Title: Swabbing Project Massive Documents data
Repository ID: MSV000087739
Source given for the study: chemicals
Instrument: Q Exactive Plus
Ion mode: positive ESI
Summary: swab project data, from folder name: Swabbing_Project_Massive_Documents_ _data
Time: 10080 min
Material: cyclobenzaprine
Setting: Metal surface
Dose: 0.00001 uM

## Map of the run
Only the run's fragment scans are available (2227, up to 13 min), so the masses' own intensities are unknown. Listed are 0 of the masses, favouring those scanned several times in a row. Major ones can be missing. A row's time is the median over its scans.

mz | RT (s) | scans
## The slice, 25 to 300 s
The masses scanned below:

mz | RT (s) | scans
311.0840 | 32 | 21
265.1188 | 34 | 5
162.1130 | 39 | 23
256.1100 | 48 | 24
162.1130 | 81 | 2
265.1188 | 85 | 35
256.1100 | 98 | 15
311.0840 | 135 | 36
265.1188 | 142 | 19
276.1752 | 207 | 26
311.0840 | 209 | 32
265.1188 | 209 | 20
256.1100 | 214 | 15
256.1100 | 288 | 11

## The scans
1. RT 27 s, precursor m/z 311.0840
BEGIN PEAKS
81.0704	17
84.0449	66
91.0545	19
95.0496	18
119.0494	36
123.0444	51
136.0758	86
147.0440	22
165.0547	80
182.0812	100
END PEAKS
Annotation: Likely calcium adduct ion: CaC10H23O6S+. This scan alone may not settle the call. Confidence 0.67.

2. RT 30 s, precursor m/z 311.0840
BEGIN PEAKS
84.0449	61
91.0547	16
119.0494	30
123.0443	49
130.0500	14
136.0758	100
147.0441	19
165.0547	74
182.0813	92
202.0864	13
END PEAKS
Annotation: Low-mass fragments fit 130.0500 C5H8NO3+, 91.0547 C7H7+, 84.0449 C4H6NO+.

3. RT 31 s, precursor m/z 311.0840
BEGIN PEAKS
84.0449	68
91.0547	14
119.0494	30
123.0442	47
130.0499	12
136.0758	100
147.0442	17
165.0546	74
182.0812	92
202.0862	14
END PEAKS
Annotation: Low-mass fragments fit 130.0499 C5H8NO3+, 91.0547 C7H7+, 84.0449 C4H6NO+.

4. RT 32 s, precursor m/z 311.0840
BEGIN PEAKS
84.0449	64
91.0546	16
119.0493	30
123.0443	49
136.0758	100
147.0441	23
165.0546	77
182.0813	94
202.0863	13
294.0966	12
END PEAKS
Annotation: Low-mass fragments fit 91.0546 C7H7+, 84.0449 C4H6NO+.

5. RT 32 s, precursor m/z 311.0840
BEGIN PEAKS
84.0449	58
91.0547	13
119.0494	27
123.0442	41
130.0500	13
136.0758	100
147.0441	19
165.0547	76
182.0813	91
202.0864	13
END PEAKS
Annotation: Low-mass fragments fit 130.0500 C5H8NO3+, 91.0547 C7H7+, 84.0449 C4H6NO+.

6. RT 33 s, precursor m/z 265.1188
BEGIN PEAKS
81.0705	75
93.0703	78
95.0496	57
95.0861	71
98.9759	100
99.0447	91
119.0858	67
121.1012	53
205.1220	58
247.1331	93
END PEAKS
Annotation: The ion is C13H17N2O4+. This scan alone may not settle the call. Confidence 0.91.
Annotated peaks: 81.0705 C6H9+ | 93.0703 C7H9+ | 95.0496 C6H7O+ | 95.0861 C7H11+ | 99.0447 C5H7O2+ | 119.0858 C9H11+ | 121.1012 C9H13+

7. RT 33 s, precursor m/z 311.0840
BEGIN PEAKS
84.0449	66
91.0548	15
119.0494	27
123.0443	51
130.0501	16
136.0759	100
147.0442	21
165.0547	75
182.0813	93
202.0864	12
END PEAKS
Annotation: Low-mass fragments fit 130.0501 C5H8NO3+, 91.0548 C7H7+, 84.0449 C4H6NO+.

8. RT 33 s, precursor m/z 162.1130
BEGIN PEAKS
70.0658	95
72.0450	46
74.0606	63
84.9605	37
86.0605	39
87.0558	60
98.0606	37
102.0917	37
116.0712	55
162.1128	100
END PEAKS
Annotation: Best ion formula, uncertain: C7H16NO3+. Confidence 0.85.
Annotated peaks: 70.0658 C4H8N+ (C3H8O3 lost) | 72.0450 C3H6NO+ (C4H10O2 lost) | 74.0606 C3H8NO+ (C4H8O2 lost) | 86.0605 C4H8NO+ (C3H8O2 lost) | 98.0606 C5H8NO+ | 102.0917 C5H12NO+ (C2H4O2 lost) | 116.0712 C5H10NO2+ (C2H6O lost) | 162.1128 C7H16NO3+ precursor

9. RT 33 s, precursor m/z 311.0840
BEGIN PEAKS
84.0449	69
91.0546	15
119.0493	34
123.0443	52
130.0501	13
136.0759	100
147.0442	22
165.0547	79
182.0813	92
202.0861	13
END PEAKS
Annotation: Low-mass fragments fit 130.0501 C5H8NO3+, 91.0546 C7H7+, 84.0449 C4H6NO+.

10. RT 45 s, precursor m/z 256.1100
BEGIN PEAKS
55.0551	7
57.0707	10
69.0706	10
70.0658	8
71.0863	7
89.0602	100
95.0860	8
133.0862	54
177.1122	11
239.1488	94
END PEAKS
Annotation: Likely iron adduct ion: FeC10H25O2Na+. This scan alone may not settle the call. Confidence 0.77.

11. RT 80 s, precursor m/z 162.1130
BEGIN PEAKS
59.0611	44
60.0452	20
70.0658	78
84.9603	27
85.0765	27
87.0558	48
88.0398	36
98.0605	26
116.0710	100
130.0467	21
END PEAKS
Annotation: The ion is C7H16NO3+.

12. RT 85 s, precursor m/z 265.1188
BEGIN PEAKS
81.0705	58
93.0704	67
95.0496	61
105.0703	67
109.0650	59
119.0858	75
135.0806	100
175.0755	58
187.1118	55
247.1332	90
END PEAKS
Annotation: [M+H]+ of C13H16N2O4, probably Phenylacetylglutamine, NC(=O)CCC(NC(=O)Cc1ccccc1)C(=O)O. This scan alone may not settle the call. Confidence 0.75.
Candidates for C13H16N2O4 [M+H]+, with the chance of each: Phenylacetylglutamine, NC(=O)CCC(NC(=O)Cc1ccccc1)C(=O)O, p=0.75 | something else, p=0.25
Annotated peaks: 81.0705 C6H9+ | 93.0704 C7H9+ | 95.0496 C6H7O+ | 105.0703 C8H9+ | 109.0650 C7H9O+ | 119.0858 C9H11+ | 135.0806 C9H11O+ | 175.0755 C11H11O2+ (C2H6N2O2 lost)

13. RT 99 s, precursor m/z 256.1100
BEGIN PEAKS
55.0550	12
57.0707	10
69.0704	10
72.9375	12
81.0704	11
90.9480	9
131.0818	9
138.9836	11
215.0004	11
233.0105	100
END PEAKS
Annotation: Likely iron adduct ion: FeC10H25O2Na+. Confidence 0.59.

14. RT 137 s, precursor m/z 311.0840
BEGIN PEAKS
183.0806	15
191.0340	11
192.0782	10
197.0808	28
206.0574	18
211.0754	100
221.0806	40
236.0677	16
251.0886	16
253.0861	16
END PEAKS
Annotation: No confident match or formula.

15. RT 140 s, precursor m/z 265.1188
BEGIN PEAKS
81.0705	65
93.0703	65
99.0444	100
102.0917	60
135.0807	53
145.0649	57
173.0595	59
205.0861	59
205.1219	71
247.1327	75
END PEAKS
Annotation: [M+H]+ of C13H16N2O4, probably Phenylacetylglutamine, NC(=O)CCC(NC(=O)Cc1ccccc1)C(=O)O. This scan alone may not settle the call. Confidence 0.72.
Candidates for C13H16N2O4 [M+H]+, with the chance of each: Phenylacetylglutamine, NC(=O)CCC(NC(=O)Cc1ccccc1)C(=O)O, p=0.72 | something else, p=0.28
Annotated peaks: 81.0705 C6H9+ | 93.0703 C7H9+ | 99.0444 C5H7O2+ | 102.0917 C5H12NO+ | 135.0807 C9H11O+ | 145.0649 C10H9O+ | 173.0595 C11H9O2+ (C2H8N2O2 lost) | 205.0861 C12H13O3+ (CH4N2O lost)

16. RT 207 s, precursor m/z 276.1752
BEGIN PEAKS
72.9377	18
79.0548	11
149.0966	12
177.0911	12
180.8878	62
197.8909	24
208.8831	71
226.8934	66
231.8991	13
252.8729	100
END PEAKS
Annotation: Low-mass fragments fit 79.0548 C6H7+.

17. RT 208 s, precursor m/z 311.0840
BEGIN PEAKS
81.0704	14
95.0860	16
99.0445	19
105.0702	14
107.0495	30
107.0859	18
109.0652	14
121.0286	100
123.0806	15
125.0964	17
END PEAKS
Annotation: Ranked ion formulas (unconfirmed): C18H16O3P+ 0.43; C19H16ClO2+ 0.40. Low-mass fragments fit 107.0859 C8H11+, 105.0702 C8H9+, 95.0860 C7H11+, 81.0704 C6H9+.

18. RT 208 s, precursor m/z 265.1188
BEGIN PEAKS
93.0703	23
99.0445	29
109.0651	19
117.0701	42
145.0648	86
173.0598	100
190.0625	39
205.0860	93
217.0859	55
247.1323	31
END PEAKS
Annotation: Best ion formula, uncertain: C13H17N2O4+. Confidence 0.60.
Annotated peaks: 93.0703 C7H9+ | 99.0445 C5H7O2+ | 109.0651 C7H9O+ | 117.0701 C9H9+ | 145.0648 C10H9O+ | 173.0598 C11H9O2+ (C2H8N2O2 lost) | 190.0625 C11H10O3+• | 205.0860 C12H13O3+ (CH4N2O lost)

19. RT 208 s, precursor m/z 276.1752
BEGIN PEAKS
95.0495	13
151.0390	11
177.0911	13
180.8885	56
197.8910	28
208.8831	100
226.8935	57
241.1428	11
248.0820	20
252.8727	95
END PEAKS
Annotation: Best ion formula, uncertain: C20H22N+. Some main peaks are unassigned, so the spectrum may be mixed.

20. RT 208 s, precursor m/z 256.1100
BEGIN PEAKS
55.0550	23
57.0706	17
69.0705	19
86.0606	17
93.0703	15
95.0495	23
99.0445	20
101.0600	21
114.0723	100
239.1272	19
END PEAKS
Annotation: Best ion formula, uncertain: C13H19ClNO2+. This spectrum alone may not be enough to confirm it. Confidence 0.56.
Candidates for C13H18ClNO2 [M+H]+, with the chance of each: Radafaxine, CC1NC(C)(C)COC1(O)c1cccc(Cl)c1, p=0.20 | hydroxybupropion, CC(NC(C)(C)CO)C(=O)c1cccc(Cl)c1, p=0.03 | 2-(4-chlorophenyl)-3,5,5-trimethylmorpholin-2-ol, CC1NC(C)(C)COC1(O)c1ccc(Cl)cc1, p=0.03 | something else, p=0.74
Annotated peaks: 55.0550 C4H7+ | 57.0706 C4H9+ | 69.0705 C5H9+ | 86.0606 C4H8NO+ | 93.0703 C7H9+ | 95.0495 C6H7O+ | 99.0445 C5H7O2+ | 101.0600 C5H9O2+

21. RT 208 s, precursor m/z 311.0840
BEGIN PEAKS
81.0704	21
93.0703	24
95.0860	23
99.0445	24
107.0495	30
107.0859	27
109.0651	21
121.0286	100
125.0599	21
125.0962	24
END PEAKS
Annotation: Ranked ion formulas (unconfirmed): C18H16O3P+ 0.47; C19H16ClO2+ 0.40. Low-mass fragments fit 107.0859 C8H11+, 95.0860 C7H11+, 93.0703 C7H9+, 81.0704 C6H9+.

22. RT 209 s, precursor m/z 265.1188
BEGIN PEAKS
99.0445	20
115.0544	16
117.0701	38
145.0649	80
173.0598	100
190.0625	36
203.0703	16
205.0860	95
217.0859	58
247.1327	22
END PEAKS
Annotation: Best ion formula, uncertain: C13H17N2O4+. Confidence 0.60.
Annotated peaks: 99.0445 C5H7O2+ | 115.0544 C9H7+ | 117.0701 C9H9+ | 145.0649 C10H9O+ | 173.0598 C11H9O2+ (C2H8N2O2 lost) | 190.0625 C11H10O3+• | 203.0703 C12H11O3+ (CH6N2O lost) | 205.0860 C12H13O3+ (CH4N2O lost)

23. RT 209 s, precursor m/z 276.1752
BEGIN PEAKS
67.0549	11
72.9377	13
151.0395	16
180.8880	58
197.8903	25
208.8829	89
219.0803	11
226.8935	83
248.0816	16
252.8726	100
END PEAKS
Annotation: Best ion formula, uncertain: C20H22N+. Some main peaks are unassigned, so the spectrum may be mixed.

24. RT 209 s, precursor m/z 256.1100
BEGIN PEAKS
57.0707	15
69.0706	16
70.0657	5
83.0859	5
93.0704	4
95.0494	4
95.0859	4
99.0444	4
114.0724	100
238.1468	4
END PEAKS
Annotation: Low-mass fragments fit 70.0657 C4H8N+, 69.0706 C5H9+, 57.0707 C4H9+.

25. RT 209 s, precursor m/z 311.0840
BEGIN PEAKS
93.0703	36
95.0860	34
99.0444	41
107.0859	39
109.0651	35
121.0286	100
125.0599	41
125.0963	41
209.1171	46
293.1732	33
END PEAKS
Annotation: Low-mass fragments fit 107.0859 C8H11+, 95.0860 C7H11+, 93.0703 C7H9+.

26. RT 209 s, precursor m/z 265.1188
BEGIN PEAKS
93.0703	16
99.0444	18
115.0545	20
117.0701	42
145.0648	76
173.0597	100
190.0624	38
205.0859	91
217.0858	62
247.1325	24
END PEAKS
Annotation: Best ion formula, uncertain: C13H17N2O4+. Confidence 0.60.
Annotated peaks: 93.0703 C7H9+ | 99.0444 C5H7O2+ | 115.0545 C9H7+ | 117.0701 C9H9+ | 145.0648 C10H9O+ | 173.0597 C11H9O2+ (C2H8N2O2 lost) | 190.0624 C11H10O3+• | 205.0859 C12H13O3+ (CH4N2O lost)

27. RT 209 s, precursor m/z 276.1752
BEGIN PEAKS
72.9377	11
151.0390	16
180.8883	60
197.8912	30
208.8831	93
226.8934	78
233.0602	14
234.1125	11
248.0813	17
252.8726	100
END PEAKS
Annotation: Best ion formula, uncertain: C20H22N+. Some main peaks are unassigned, so the spectrum may be mixed.

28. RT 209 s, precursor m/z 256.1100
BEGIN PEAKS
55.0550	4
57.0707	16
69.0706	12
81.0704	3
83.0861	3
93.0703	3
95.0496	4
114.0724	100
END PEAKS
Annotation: Low-mass fragments fit 69.0706 C5H9+, 57.0707 C4H9+.

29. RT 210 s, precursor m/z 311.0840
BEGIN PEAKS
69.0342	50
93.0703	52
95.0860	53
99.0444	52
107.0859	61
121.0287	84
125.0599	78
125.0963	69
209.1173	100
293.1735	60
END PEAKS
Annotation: Low-mass fragments fit 107.0859 C8H11+, 95.0860 C7H11+, 93.0703 C7H9+, 69.0342 C4H5O+.

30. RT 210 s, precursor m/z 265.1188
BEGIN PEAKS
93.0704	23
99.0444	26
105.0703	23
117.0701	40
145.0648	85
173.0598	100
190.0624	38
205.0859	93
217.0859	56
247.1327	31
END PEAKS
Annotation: Best ion formula, uncertain: C13H17N2O4+. Confidence 0.60.
Annotated peaks: 93.0704 C7H9+ | 99.0444 C5H7O2+ | 105.0703 C8H9+ | 117.0701 C9H9+ | 145.0648 C10H9O+ | 173.0598 C11H9O2+ (C2H8N2O2 lost) | 190.0624 C11H10O3+• | 205.0859 C12H13O3+ (CH4N2O lost)

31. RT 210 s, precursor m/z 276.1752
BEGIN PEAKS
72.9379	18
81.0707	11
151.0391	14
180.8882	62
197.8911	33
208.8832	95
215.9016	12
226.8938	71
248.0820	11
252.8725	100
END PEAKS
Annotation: Best ion formula, uncertain: C20H22N+. Some main peaks are unassigned, so the spectrum may be mixed.

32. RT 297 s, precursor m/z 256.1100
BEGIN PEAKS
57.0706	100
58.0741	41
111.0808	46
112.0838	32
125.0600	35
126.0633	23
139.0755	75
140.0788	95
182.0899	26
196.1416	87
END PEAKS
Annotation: Best ion formula, uncertain: C13H19ClNO2+. This scan alone may not settle the call. Confidence 0.71.
Annotated peaks: 57.0706 C4H9+ | 111.0808 C7H11O+ | 125.0600 C7H9O2+ | 139.0755 C8H11O2+

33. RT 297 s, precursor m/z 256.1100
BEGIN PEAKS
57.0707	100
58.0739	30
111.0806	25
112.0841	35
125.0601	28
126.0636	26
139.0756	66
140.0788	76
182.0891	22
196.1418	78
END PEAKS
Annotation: Best ion formula, uncertain: C13H19ClNO2+. This scan alone may not settle the call. Confidence 0.71.
Annotated peaks: 57.0707 C4H9+ | 111.0806 C7H11O+ | 125.0601 C7H9O2+ | 139.0756 C8H11O2+

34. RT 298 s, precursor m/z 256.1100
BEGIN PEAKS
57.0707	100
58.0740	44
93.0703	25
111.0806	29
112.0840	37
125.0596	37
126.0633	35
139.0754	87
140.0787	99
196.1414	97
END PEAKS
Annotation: Best ion formula, uncertain: C13H19ClNO2+. This scan alone may not settle the call. Confidence 0.71.
Annotated peaks: 57.0707 C4H9+ | 93.0703 C7H9+ | 111.0806 C7H11O+ | 125.0596 C7H9O2+ | 139.0754 C8H11O2+

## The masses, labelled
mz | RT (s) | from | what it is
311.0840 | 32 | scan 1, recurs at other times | probably a calcium adduct ion (perhaps background, or a peak's tail)
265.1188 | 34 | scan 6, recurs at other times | probably C13H17N2O4+ (perhaps background, or a peak's tail)
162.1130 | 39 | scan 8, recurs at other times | tentatively C7H16NO3+ (perhaps background, or a peak's tail)
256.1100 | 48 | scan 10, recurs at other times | probably an iron adduct ion (perhaps background, or a peak's tail)
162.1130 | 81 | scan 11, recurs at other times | probably C7H16NO3+ (perhaps background, or a peak's tail)
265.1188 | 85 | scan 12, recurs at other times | likely Phenylacetylglutamine, C13H16N2O4 [M+H]+ (perhaps background, or a peak's tail)
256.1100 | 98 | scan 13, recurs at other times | probably an iron adduct ion (perhaps background, or a peak's tail)
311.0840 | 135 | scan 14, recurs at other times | not assigned (perhaps background, or a peak's tail)
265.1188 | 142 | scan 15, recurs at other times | likely Phenylacetylglutamine, C13H16N2O4 [M+H]+ (perhaps background, or a peak's tail)
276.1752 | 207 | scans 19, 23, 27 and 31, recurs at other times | tentatively C20H22N+ (the spectrum may be mixed) (perhaps background, or a peak's tail)
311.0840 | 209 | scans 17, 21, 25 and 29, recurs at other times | not assigned (perhaps background, or a peak's tail)
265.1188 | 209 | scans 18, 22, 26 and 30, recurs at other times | tentatively C13H17N2O4+ (perhaps background, or a peak's tail)
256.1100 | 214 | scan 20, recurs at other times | tentatively C13H19ClNO2+ (perhaps background, or a peak's tail)
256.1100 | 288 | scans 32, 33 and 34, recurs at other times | tentatively C13H19ClNO2+ (perhaps background, or a peak's tail)